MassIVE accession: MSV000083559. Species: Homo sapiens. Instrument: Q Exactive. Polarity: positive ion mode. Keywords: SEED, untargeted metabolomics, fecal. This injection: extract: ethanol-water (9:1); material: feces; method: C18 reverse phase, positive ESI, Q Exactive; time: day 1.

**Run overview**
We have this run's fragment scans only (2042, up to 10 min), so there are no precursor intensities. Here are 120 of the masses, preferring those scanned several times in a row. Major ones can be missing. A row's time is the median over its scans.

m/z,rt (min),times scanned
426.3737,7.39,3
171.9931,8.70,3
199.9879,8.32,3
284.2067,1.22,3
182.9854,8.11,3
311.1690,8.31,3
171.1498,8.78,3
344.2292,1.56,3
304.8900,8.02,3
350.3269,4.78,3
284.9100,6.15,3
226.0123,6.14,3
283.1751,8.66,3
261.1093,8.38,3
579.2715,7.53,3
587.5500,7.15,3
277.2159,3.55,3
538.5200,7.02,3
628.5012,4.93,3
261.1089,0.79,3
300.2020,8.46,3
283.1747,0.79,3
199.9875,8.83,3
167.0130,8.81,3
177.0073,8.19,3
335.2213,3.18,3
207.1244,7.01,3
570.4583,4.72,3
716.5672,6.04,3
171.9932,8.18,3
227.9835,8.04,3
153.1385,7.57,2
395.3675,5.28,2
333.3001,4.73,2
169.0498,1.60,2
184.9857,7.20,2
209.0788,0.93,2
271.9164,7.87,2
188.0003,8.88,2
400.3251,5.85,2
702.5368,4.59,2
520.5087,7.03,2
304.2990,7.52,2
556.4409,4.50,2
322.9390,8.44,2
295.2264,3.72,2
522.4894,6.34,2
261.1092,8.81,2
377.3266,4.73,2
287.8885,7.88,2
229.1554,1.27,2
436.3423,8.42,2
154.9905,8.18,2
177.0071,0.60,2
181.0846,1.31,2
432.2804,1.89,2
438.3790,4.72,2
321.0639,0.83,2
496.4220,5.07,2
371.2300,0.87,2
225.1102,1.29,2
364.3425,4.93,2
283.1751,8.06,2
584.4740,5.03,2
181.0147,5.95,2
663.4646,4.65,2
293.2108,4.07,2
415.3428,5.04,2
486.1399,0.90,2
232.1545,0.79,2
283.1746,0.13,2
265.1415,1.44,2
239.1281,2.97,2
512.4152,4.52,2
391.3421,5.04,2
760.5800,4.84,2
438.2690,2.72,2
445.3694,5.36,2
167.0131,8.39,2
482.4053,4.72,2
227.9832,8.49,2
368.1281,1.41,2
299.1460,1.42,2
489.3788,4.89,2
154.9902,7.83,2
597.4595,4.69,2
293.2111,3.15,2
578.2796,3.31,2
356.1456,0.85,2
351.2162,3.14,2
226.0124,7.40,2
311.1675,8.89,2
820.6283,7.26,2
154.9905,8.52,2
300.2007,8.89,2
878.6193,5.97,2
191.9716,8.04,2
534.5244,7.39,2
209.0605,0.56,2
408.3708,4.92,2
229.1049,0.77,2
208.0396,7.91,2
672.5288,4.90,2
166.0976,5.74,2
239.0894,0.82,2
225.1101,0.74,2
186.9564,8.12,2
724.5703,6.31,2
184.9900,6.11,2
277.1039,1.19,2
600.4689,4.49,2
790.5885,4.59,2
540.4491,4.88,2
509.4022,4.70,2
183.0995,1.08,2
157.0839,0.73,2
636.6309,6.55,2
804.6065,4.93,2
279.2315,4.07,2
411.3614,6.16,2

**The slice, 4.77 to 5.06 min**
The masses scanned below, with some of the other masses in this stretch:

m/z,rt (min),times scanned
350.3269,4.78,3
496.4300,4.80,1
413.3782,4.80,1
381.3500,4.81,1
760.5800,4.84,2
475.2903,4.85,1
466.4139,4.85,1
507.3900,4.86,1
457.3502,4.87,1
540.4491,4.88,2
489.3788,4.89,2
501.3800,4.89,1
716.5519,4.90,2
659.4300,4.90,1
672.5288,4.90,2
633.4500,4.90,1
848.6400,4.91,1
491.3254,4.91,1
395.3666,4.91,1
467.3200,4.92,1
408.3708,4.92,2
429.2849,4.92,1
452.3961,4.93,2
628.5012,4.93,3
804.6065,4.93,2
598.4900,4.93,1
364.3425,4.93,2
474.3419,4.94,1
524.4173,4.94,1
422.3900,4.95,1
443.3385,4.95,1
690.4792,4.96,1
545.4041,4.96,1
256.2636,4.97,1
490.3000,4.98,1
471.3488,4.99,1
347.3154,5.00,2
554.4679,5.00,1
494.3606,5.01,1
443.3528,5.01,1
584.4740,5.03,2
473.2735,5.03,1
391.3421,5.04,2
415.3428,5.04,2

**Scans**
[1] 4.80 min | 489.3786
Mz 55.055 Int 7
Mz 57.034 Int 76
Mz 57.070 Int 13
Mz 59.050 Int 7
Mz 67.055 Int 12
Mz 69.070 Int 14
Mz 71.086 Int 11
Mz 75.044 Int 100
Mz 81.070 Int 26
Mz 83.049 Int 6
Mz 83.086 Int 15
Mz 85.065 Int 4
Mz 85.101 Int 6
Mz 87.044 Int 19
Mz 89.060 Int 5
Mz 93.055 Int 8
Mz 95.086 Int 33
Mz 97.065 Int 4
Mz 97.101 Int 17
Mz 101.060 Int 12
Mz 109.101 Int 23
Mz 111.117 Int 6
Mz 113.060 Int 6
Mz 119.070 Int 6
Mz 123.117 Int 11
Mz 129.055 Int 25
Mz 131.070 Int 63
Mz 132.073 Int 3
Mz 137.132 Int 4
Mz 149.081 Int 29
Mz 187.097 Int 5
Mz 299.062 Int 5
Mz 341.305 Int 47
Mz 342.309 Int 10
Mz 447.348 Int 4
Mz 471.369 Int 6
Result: C27H53O7+; most likely C27H52O7 as [M+H]+. No structure assigned. Estimated probability 0.91.
Fragment ions: 55.055: C4H7+; 57.034: C3H5O+; 57.070: C4H9+; 59.050: C3H7O+; 67.055: C5H7+; 69.070: C5H9+; 71.086: C5H11+; 75.044: C3H7O2+; 81.070: C6H9+; 83.049: C5H7O+; 83.086: C6H11+; 85.101: C6H13+; 87.044: C4H7O2+; 93.055: C3H9O3+; 95.086: C7H11+; 97.101: C7H13+; 101.060: C5H9O2+; 109.101: C8H13+; 111.117: C8H15+; 113.060: C6H9O2+; 119.070: C5H11O3+; 123.117: C9H15+; 129.055: C6H9O3+; 131.070: C6H11O3+; 137.132: C10H17+; 149.081: C6H13O4+; 187.097: C9H15O4+; 341.305: C21H41O3+; 471.369: C27H51O6+

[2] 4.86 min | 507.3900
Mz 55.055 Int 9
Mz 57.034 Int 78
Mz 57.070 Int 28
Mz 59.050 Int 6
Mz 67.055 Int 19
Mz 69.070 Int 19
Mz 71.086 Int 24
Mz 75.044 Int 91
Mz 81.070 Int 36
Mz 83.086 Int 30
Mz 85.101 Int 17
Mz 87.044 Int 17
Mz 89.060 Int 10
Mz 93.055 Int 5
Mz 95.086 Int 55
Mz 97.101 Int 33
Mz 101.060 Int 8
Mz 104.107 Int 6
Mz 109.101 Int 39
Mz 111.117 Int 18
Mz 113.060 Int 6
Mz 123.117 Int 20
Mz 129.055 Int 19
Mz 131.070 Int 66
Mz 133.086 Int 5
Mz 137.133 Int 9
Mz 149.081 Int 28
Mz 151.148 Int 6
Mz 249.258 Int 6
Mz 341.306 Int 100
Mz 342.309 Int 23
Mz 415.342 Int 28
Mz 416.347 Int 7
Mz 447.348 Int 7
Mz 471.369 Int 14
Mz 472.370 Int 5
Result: Tentatively CCCCCCCCCCCCCCCCCC(=O)OCC(O)COCC(O)COCC(O)CO or a related isomer (C27H54O8, [M+H]+). Estimated probability 0.51. Likely class: Glycerolipids.
Ranked candidates for C27H54O8 [M+H]+: CCCCCCCCCCCCCCCCCC(=O)OCC(O)COCC(O)COCC(O)CO: 27%; CC(C)CCCCCCCCCCCCCCC(=O)OCC(O)COCC(O)COCC(O)CO: 13%; 1,3-bis(2,3-dihydroxypropoxy)propan-2-yl octadecanoate, CCCCCCCCCCCCCCCCCC(=O)OC(COCC(O)CO)COCC(O)CO: 5%; something else: 55%
Fragment ions: 55.055: C4H7+; 57.034: C3H5O+; 57.070: C4H9+; 59.050: C3H7O+; 67.055: C5H7+; 69.070: C5H9+; 71.086: C5H11+; 75.044: C3H7O2+; 81.070: C6H9+; 83.086: C6H11+; 85.101: C6H13+; 87.044: C4H7O2+; 93.055: C3H9O3+; 95.086: C7H11+; 97.101: C7H13+; 101.060: C5H9O2+; 109.101: C8H13+; 111.117: C8H15+; 113.060: C6H9O2+; 123.117: C9H15+; 129.055: C6H9O3+; 131.070: C6H11O3+; 137.133: C10H17+; 149.081: C6H13O4+; 151.148: C11H19+; 249.258: C18H33+; 341.306: C21H41O3+; 415.342: C24H47O5+; 471.369: C27H51O6+

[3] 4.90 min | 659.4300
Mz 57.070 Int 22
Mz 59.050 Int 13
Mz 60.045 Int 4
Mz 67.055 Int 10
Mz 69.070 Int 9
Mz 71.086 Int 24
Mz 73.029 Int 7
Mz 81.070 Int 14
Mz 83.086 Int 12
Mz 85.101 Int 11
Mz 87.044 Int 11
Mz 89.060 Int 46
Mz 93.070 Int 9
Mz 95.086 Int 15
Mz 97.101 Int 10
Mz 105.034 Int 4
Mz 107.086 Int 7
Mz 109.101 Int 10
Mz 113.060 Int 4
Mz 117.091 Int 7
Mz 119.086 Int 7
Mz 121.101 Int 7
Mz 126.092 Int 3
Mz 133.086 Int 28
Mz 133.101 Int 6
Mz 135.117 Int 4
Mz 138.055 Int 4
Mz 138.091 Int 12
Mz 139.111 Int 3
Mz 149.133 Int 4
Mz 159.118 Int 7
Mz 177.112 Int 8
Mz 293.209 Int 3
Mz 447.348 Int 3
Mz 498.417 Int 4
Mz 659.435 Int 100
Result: Fragments with one fitting formula: 159.118 C12H15+, 149.133 C11H17+, 135.117 C10H15+, 133.101 C10H13+, 121.101 C9H13+, 119.086 C9H11+, 109.101 C8H13+, 107.086 C8H11+, 97.101 C7H13+, 95.086 C7H11+, 93.070 C7H9+, 89.060 C4H9O2+, 87.044 C4H7O2+, 85.101 C6H13+, 83.086 C6H11+, 81.070 C6H9+, 73.029 C3H5O2+, 71.086 C5H11+, 69.070 C5H9+, 67.055 C5H7+, 60.045 C2H6NO+, 59.050 C3H7O+, 57.070 C4H9+. No formula scored well. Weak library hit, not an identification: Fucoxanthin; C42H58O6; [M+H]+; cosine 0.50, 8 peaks.

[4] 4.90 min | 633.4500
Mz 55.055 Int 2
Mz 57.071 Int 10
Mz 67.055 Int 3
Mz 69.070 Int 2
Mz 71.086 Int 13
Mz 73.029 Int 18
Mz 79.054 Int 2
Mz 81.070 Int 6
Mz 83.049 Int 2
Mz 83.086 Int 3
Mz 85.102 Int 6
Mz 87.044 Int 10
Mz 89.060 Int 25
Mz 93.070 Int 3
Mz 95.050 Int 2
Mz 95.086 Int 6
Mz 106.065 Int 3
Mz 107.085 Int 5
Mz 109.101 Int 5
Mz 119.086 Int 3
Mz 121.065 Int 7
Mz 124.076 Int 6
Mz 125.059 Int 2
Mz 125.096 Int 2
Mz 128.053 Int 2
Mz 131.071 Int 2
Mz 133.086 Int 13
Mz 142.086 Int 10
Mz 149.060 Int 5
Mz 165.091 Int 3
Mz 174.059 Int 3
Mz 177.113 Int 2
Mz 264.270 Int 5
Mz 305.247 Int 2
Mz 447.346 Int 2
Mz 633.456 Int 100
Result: C32H66NaO10+; most likely C32H66O10 as [M+Na]+. No structure assigned. Another ion of the same compound would help confirm this. Estimated probability 0.85.
Fragment ions: 55.055: C4H7+; 57.071: C4H9+; 67.055: C5H7+; 69.070: C5H9+; 71.086: C5H11+; 73.029: C3H5O2+; 79.054: C6H7+; 81.070: C6H9+; 83.049: C5H7O+; 83.086: C6H11+; 85.102: C6H13+; 87.044: C4H7O2+; 89.060: C4H9O2+; 93.070: C7H9+; 95.050: C6H7O+; 95.086: C7H11+; 107.085: C8H11+; 109.101: C8H13+; 119.086: C9H11+; 121.065: C8H9O+; 125.059: C7H9O2+; 125.096: C8H13O+; 131.071: C6H11O3+; 133.086: C6H13O3+; 149.060: C9H9O2+; 165.091: C10H13O2+; 177.113: C8H17O4+; 633.456: C32H66NaO10+ (precursor)

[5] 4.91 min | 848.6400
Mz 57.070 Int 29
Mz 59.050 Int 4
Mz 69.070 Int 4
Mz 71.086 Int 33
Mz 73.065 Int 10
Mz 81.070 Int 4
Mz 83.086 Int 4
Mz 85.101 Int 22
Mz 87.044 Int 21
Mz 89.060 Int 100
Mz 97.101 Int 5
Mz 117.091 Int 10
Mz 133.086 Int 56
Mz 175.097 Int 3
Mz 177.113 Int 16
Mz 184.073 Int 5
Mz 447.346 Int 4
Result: Fragments with one fitting formula: 89.060 C4H9O2+, 87.044 C4H7O2+, 85.101 C6H13+, 71.086 C5H11+, 57.070 C4H9+. No formula scored well. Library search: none.

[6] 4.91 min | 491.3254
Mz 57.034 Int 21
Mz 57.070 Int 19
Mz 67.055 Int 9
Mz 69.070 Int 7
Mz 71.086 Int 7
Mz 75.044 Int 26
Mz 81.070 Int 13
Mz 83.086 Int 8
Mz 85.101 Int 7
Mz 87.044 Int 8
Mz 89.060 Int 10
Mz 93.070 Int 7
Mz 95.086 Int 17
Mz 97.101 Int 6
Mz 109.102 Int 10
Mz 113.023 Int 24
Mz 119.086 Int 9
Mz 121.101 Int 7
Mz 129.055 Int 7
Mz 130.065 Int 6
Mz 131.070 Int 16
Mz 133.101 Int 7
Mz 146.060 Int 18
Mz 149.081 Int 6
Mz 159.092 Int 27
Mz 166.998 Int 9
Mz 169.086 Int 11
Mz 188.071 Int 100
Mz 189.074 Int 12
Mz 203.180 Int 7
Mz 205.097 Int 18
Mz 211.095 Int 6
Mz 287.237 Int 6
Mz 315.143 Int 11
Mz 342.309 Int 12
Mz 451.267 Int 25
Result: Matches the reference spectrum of FA 20:4 amide of tryptophan: C31H42N2O3, ion [M+H]+.
Fragment ions: 57.034: C3H5O+; 57.070: C4H9+; 67.055: C5H7+; 69.070: C5H9+; 71.086: C5H11+; 75.044: C3H7O2+; 81.070: C6H9+; 83.086: C6H11+; 85.101: C6H13+; 87.044: C4H7O2+; 93.070: C7H9+; 95.086: C7H11+; 97.101: C7H13+; 109.102: C8H13+; 113.023: C5H5O3+; 119.086: C9H11+; 121.101: C9H13+; 129.055: C6H9O3+; 130.065: C9H8N+; 131.070: C6H11O3+; 133.101: C10H13+; 146.060: C9H8NO+; 159.092: C10H11N2+; 169.086: C9H13O3+; 188.071: C11H10NO2+; 203.180: C15H23+; 205.097: C11H13N2O2+; 287.237: C20H31O+

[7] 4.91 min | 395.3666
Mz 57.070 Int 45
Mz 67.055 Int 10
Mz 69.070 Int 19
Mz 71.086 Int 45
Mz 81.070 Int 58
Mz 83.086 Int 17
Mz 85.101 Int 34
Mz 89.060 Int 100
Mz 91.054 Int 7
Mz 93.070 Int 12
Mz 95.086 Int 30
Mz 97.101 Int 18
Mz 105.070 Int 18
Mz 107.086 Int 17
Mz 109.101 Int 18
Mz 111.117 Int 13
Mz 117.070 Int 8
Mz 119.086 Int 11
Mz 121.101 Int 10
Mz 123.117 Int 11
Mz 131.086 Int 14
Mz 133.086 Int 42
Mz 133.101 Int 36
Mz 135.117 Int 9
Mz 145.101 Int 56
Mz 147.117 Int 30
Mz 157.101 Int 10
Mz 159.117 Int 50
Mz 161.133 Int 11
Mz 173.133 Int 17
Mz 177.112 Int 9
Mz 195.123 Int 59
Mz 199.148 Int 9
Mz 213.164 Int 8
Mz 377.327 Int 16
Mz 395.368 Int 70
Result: Best ion formula, uncertain: C29H47+. Estimated probability 0.57.
Fragment ions: 57.070: C4H9+; 67.055: C5H7+; 69.070: C5H9+; 71.086: C5H11+; 81.070: C6H9+; 83.086: C6H11+; 85.101: C6H13+; 91.054: C7H7+; 93.070: C7H9+; 95.086: C7H11+; 97.101: C7H13+; 105.070: C8H9+; 107.086: C8H11+; 109.101: C8H13+; 111.117: C8H15+; 117.070: C9H9+; 119.086: C9H11+; 121.101: C9H13+; 123.117: C9H15+; 131.086: C10H11+; 133.101: C10H13+; 135.117: C10H15+; 145.101: C11H13+; 147.117: C11H15+; 157.101: C12H13+; 159.117: C12H15+; 161.133: C12H17+; 173.133: C13H17+; 199.148: C15H19+; 213.164: C16H21+; 395.368: C29H47+ (precursor)

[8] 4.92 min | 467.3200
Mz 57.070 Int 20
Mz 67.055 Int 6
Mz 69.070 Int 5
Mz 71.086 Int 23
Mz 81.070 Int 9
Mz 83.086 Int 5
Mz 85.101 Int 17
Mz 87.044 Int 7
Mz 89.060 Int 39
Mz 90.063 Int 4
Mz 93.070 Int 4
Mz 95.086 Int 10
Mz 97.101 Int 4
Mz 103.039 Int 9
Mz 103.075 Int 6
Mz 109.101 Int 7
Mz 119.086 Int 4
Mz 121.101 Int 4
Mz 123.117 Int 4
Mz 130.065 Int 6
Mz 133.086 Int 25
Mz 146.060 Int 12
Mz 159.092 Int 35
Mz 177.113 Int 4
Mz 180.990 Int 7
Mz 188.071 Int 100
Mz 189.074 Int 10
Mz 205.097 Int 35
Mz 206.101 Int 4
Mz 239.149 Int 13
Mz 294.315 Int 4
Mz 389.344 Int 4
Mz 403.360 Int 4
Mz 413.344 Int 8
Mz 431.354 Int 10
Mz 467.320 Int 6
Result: Fragments with one fitting formula: 159.092 C10H11N2+, 130.065 C9H8N+, 109.101 C8H13+, 103.039 C4H7O3+, 95.086 C7H11+, 89.060 C4H9O2+, 87.044 C4H7O2+, 85.101 C6H13+, 81.070 C6H9+, 71.086 C5H11+, 69.070 C5H9+, 67.055 C5H7+, 57.070 C4H9+. No formula scored well. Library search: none.

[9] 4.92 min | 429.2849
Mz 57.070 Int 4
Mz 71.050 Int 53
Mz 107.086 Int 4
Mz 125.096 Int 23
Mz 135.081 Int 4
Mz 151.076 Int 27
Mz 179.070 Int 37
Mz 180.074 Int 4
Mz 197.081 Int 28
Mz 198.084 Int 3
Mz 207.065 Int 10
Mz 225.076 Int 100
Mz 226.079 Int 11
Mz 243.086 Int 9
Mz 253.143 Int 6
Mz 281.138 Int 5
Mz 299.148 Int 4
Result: C23H41O7+; most likely C23H40O7 as [M+H]+. No structure assigned. Estimated probability 0.89.
Fragment ions: 71.050: C4H7O+; 107.086: C8H11+; 125.096: C8H13O+; 135.081: C9H11O+; 151.076: C9H11O2+; 179.070: C10H11O3+; 197.081: C10H13O4+; 207.065: C11H11O4+; 225.076: C11H13O5+; 243.086: C11H15O6+; 253.143: C14H21O4+

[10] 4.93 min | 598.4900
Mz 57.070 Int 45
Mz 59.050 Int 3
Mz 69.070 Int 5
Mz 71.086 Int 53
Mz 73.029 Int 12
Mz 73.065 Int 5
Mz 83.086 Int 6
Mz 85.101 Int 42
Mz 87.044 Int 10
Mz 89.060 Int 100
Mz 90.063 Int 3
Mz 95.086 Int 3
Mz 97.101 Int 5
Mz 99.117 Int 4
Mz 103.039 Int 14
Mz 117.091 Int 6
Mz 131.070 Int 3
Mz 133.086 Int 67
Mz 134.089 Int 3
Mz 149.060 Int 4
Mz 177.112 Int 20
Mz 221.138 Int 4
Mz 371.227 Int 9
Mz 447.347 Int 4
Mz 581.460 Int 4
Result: Tentatively CCCCCCCCCCCCCCCOCCOCCOCCOCCOCCOCCOCCOCCO or a related isomer (C31H64O9, [M+NH4]+). Estimated probability 0.64.
Fragment ions: 57.070: C4H9+; 69.070: C5H9+; 71.086: C5H11+; 73.029: C3H5O2+; 73.065: C4H9O+; 83.086: C6H11+; 85.101: C6H13+; 87.044: C4H7O2+; 97.101: C7H13+; 103.039: C4H7O3+; 117.091: C6H13O2+; 371.227: C16H35O9+; 581.460: C31H65O9+

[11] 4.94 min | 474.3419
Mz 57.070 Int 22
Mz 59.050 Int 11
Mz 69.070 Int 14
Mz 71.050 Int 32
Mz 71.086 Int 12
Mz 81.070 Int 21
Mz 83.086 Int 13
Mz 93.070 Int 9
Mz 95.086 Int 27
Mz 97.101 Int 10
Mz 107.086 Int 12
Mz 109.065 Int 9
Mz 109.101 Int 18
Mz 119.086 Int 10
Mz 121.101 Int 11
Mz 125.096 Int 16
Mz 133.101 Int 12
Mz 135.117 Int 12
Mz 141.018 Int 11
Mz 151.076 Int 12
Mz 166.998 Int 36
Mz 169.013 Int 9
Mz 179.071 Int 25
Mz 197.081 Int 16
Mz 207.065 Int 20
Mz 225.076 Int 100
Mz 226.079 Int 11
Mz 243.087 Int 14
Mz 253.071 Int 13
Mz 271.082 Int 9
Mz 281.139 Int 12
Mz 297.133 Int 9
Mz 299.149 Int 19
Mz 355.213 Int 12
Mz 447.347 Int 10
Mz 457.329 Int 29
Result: Fragments with one fitting formula: 135.117 C10H15+, 133.101 C10H13+, 121.101 C9H13+, 119.086 C9H11+, 109.101 C8H13+, 107.086 C8H11+, 97.101 C7H13+, 95.086 C7H11+, 93.070 C7H9+, 83.086 C6H11+, 81.070 C6H9+, 71.086 C5H11+, 69.070 C5H9+, 59.050 C3H7O+, 57.070 C4H9+. No formula scored well. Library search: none.

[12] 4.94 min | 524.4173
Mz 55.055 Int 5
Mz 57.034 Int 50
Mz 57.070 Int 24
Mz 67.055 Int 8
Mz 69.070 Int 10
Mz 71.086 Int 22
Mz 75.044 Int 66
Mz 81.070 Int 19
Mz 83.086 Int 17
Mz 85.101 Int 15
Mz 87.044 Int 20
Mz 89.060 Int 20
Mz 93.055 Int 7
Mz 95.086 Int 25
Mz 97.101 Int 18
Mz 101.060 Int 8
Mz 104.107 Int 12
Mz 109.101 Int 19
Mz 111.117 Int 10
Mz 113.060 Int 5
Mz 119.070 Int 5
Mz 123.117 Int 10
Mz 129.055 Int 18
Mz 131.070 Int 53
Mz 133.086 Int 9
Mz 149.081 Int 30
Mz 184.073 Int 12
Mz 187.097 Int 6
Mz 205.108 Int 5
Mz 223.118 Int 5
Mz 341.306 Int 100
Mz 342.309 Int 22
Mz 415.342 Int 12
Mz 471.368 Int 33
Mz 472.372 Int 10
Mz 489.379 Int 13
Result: C27H58NO8+; most likely C27H54O8 as [M+NH4]+. No structure assigned. Estimated probability 0.98. Likely class: Glycerolipids.
Ranked candidates for C27H54O8 [M+NH4]+: CCCCCCCCCCCCCCCCCC(=O)OCC(O)COCC(O)COCC(O)CO: 43%; CC(C)CCCCCCCCCCCCCCC(=O)OCC(O)COCC(O)COCC(O)CO: 4%; 1,3-bis(2,3-dihydroxypropoxy)propan-2-yl octadecanoate, CCCCCCCCCCCCCCCCCC(=O)OC(COCC(O)CO)COCC(O)CO: 3%; something else: 50%
Fragment ions: 55.055: C4H7+; 57.034: C3H5O+; 57.070: C4H9+; 67.055: C5H7+; 69.070: C5H9+; 71.086: C5H11+; 75.044: C3H7O2+; 81.070: C6H9+; 83.086: C6H11+; 85.101: C6H13+; 87.044: C4H7O2+; 93.055: C3H9O3+; 95.086: C7H11+; 97.101: C7H13+; 101.060: C5H9O2+; 109.101: C8H13+; 111.117: C8H15+; 113.060: C6H9O2+; 119.070: C5H11O3+; 123.117: C9H15+; 129.055: C6H9O3+; 131.070: C6H11O3+; 149.081: C6H13O4+; 187.097: C9H15O4+; 205.108: C9H17O5+; 223.118: C9H19O6+; 415.342: C24H47O5+; 471.368: C27H51O6+; 489.379: C27H53O7+

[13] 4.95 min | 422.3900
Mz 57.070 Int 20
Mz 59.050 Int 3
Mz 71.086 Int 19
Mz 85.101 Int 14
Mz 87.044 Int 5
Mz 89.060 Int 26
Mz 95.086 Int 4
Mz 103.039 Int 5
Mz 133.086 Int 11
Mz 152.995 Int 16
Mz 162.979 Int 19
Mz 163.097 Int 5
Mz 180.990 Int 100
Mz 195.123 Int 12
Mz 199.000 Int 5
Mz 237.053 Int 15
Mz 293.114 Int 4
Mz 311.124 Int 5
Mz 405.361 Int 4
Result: Fragments with one fitting formula: 103.039 C4H7O3+, 89.060 C4H9O2+, 85.101 C6H13+, 71.086 C5H11+, 57.070 C4H9+. No formula scored well. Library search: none.

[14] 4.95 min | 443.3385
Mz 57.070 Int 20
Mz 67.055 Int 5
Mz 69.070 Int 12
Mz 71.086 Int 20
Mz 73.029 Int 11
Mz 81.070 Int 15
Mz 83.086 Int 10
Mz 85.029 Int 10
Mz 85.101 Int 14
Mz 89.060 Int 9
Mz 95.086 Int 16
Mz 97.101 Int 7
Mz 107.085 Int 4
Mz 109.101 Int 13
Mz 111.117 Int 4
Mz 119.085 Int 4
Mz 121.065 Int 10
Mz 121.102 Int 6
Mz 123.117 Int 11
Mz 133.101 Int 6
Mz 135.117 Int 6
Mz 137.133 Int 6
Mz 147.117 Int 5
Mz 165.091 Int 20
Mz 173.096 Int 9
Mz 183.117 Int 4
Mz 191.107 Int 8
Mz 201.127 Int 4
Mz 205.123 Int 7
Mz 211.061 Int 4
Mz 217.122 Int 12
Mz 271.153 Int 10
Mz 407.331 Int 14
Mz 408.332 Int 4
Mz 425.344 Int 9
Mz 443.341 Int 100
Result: Fragments with one fitting formula: 147.117 C11H15+, 137.133 C10H17+, 135.117 C10H15+, 133.101 C10H13+, 123.117 C9H15+, 121.102 C9H13+, 119.085 C9H11+, 111.117 C8H15+, 109.101 C8H13+, 107.085 C8H11+, 97.101 C7H13+, 95.086 C7H11+, 89.060 C4H9O2+, 85.101 C6H13+, 85.029 C4H5O2+, 83.086 C6H11+, 81.070 C6H9+, 73.029 C3H5O2+, 71.086 C5H11+, 69.070 C5H9+, 67.055 C5H7+, 57.070 C4H9+. Formula candidates: C25H47O6+ 0.37. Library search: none.

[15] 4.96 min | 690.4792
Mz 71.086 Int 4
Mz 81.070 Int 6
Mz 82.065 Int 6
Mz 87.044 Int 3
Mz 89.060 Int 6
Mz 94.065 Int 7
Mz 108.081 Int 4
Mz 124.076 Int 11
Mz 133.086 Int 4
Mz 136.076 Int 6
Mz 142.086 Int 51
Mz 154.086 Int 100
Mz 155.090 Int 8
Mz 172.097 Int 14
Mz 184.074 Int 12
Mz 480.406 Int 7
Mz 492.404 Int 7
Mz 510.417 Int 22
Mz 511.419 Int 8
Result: Precursor loses C6H12O6 to 510.417. Fragments with one fitting formula: 94.065 C6H8N+, 89.060 C4H9O2+, 82.065 C5H8N+, 81.070 C6H9+. No formula scored well. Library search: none.

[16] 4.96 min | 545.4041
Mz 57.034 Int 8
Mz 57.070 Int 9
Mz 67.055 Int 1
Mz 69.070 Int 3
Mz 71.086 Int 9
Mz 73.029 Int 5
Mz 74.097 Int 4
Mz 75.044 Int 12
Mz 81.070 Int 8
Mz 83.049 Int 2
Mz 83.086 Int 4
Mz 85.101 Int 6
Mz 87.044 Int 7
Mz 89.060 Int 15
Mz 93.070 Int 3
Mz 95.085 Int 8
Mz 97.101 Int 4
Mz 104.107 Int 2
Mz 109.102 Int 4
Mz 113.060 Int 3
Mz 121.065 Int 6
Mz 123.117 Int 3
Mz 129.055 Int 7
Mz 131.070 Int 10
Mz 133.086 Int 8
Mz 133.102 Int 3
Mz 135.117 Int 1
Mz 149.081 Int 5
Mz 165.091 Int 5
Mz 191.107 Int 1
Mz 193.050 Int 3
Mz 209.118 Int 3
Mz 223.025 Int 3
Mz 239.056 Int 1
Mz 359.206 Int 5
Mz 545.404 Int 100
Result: Fragments with one fitting formula: 135.117 C10H15+, 133.102 C10H13+, 123.117 C9H15+, 109.102 C8H13+, 104.107 C5H14NO+, 97.101 C7H13+, 95.085 C7H11+, 93.070 C7H9+, 89.060 C4H9O2+, 87.044 C4H7O2+, 85.101 C6H13+, 83.086 C6H11+, 81.070 C6H9+, 75.044 C3H7O2+, 74.097 C4H12N+, 73.029 C3H5O2+, 71.086 C5H11+, 69.070 C5H9+, 67.055 C5H7+, 57.070 C4H9+, 57.034 C3H5O+. No formula scored well. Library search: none.

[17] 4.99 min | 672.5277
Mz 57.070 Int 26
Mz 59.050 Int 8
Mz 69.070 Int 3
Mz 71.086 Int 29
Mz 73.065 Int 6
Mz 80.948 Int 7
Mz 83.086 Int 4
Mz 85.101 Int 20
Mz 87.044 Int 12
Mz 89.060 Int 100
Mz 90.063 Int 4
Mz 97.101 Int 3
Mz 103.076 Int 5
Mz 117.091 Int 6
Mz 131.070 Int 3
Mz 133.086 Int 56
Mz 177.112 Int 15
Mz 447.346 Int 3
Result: Tentatively CCCCCCCCCCCCCCOCCOCCOCCOCCOCCOCCOCCOCCOCCOCCO or a related isomer (C34H70O11, [M+NH4]+). Estimated probability 0.58.
Fragment ions: 57.070: C4H9+; 59.050: C3H7O+; 71.086: C5H11+; 73.065: C4H9O+; 85.101: C6H13+; 87.044: C4H7O2+; 89.060: C4H9O2+; 103.076: C5H11O2+; 117.091: C6H13O2+; 133.086: C6H13O3+; 177.112: C8H17O4+

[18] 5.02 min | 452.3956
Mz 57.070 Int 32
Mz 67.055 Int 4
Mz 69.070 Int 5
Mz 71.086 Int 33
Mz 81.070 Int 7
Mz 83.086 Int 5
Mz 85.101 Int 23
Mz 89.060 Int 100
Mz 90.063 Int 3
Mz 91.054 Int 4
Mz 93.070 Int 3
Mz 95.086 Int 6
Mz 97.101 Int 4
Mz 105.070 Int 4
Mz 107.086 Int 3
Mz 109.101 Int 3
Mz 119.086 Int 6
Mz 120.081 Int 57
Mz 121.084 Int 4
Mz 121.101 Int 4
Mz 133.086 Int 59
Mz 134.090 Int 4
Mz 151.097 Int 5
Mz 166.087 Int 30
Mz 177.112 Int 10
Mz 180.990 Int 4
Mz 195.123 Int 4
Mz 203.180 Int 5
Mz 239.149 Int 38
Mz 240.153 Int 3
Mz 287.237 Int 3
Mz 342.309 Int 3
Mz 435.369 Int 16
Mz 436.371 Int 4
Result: Best ion formula, uncertain: C24H54NO6+. Estimated probability 0.77.
Fragment ions: 57.070: C4H9+; 67.055: C5H7+; 69.070: C5H9+; 71.086: C5H11+; 81.070: C6H9+; 83.086: C6H11+; 85.101: C6H13+; 95.086: C7H11+; 105.070: C8H9+; 119.086: C9H11+; 151.097: C6H15O4+; 203.180: C15H23+; 239.149: C10H23O6+; 435.369: C24H51O6+

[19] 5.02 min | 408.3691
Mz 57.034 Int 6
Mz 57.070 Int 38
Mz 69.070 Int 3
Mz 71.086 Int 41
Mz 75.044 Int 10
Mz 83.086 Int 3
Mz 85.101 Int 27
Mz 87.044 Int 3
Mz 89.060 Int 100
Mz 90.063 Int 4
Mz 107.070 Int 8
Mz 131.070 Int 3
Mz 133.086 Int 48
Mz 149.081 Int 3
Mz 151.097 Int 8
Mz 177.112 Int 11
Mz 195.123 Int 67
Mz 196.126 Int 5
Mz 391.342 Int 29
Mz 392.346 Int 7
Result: Tentatively 2-[2-[2-(2-tetradecoxyethoxy)ethoxy]ethoxy]ethanol, CCCCCCCCCCCCCCOCCOCCOCCOCCO or a related isomer (C22H46O5, [M+NH4]+). Estimated probability 0.69.
Fragment ions: 57.034: C3H5O+; 57.070: C4H9+; 71.086: C5H11+; 75.044: C3H7O2+; 85.101: C6H13+; 107.070: C4H11O3+; 151.097: C6H15O4+; 195.123: C8H19O5+; 391.342: C22H47O5+

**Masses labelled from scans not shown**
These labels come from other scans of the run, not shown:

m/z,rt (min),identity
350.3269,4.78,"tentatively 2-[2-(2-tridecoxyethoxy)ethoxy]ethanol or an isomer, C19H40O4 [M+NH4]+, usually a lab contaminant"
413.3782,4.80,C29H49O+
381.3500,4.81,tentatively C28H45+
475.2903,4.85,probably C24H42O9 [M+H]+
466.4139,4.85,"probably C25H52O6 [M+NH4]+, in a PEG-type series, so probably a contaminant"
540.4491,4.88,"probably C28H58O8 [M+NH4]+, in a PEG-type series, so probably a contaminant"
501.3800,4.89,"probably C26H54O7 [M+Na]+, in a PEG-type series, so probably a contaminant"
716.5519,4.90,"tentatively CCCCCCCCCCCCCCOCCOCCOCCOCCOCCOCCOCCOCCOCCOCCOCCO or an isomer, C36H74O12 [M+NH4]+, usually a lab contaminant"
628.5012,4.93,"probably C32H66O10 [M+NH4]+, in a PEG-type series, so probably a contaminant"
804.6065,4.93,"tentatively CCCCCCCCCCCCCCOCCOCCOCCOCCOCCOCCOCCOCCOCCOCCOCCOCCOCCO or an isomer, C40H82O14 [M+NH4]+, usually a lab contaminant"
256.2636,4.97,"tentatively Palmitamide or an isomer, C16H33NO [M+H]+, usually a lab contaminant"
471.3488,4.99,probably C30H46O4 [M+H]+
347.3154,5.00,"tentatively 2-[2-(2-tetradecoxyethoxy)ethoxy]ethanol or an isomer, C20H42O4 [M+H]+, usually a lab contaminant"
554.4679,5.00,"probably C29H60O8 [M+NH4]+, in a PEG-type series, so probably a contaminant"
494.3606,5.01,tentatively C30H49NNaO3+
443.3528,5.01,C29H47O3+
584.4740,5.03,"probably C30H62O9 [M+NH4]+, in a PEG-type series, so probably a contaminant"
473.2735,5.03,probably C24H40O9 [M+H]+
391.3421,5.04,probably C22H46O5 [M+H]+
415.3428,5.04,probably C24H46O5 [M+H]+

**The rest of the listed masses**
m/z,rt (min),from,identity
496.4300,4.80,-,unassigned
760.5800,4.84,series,"likely a PEG-type polymer or detergent, one of a series 44.026 Da apart in neutral mass"
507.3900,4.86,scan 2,"tentatively CCCCCCCCCCCCCCCCCC(=O)OCC(O)COCC(O)COCC(O)CO or an isomer, C27H54O8 [M+H]+, usually a lab contaminant"
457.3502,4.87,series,"likely a PEG-type polymer or detergent, one of a series 44.026 Da apart in neutral mass"
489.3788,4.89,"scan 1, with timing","probably [M+H-H2O]+ of the molecule that gives 507.3900 (tentatively CCCCCCCCCCCCCCCCCC(=O)OCC(O)COCC(O)COCC(O)CO or an isomer), usually a lab contaminant"
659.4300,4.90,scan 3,unassigned
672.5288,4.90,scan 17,"tentatively CCCCCCCCCCCCCCOCCOCCOCCOCCOCCOCCOCCOCCOCCOCCO or an isomer, C34H70O11 [M+NH4]+, usually a lab contaminant"
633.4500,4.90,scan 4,probably C32H66O10 [M+Na]+
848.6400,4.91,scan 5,unassigned
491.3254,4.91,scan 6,"putatively FA 20:4 amide of tryptophan, C31H42N2O3 [M+H]+"
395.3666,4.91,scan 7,tentatively C29H47+
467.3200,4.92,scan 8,unassigned
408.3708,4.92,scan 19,"tentatively 2-[2-[2-(2-tetradecoxyethoxy)ethoxy]ethoxy]ethanol or an isomer, C22H46O5 [M+NH4]+, usually a lab contaminant"
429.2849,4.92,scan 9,probably C23H40O7 [M+H]+
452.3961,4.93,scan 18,"tentatively C24H54NO6+, in a PEG-type series, so probably a contaminant"
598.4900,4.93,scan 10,"tentatively CCCCCCCCCCCCCCCOCCOCCOCCOCCOCCOCCOCCOCCO or an isomer, C31H64O9 [M+NH4]+, usually a lab contaminant"
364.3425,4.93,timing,"probably [M+NH4]+ of the molecule that gives 347.3154 (tentatively 2-[2-(2-tetradecoxyethoxy)ethoxy]ethanol or an isomer), usually a lab contaminant"
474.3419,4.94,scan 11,unassigned
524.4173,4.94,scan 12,probably C27H54O8 [M+NH4]+
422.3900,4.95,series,"likely a PEG-type polymer or detergent, one of a series 44.026 Da apart in neutral mass"
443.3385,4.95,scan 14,unassigned
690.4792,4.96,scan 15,unassigned
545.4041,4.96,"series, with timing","probably [M+Na]+ of the molecule that gives 540.4491 (C28H58O8), in a PEG-type series, so probably a contaminant"
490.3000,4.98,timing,probably [M+NH4]+ of the molecule that gives 473.2735 (C24H40O9)

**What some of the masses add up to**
- At 4.86 min, 2 masses probably come from one molecule, tentatively CCCCCCCCCCCCCCCCCC(=O)OCC(O)COCC(O)COCC(O)CO or an isomer (C27H54O8), usually a lab contaminant: 507.3900 [M+H]+ and 489.3788 [M+H-H2O]+.
- At 4.88 min, 2 masses probably come from one molecule, C28H58O8, in a PEG-type series, so probably a contaminant: 540.4491 [M+NH4]+ and 545.4041 [M+Na]+.
- At 5.00 min, 2 masses probably come from one molecule, tentatively 2-[2-(2-tetradecoxyethoxy)ethoxy]ethanol or an isomer (C20H42O4), usually a lab contaminant: 347.3154 [M+H]+ and 364.3425 [M+NH4]+.
- At 5.03 min, 2 masses probably come from one molecule, C24H40O9: 473.2735 [M+H]+ and 490.3000 [M+NH4]+.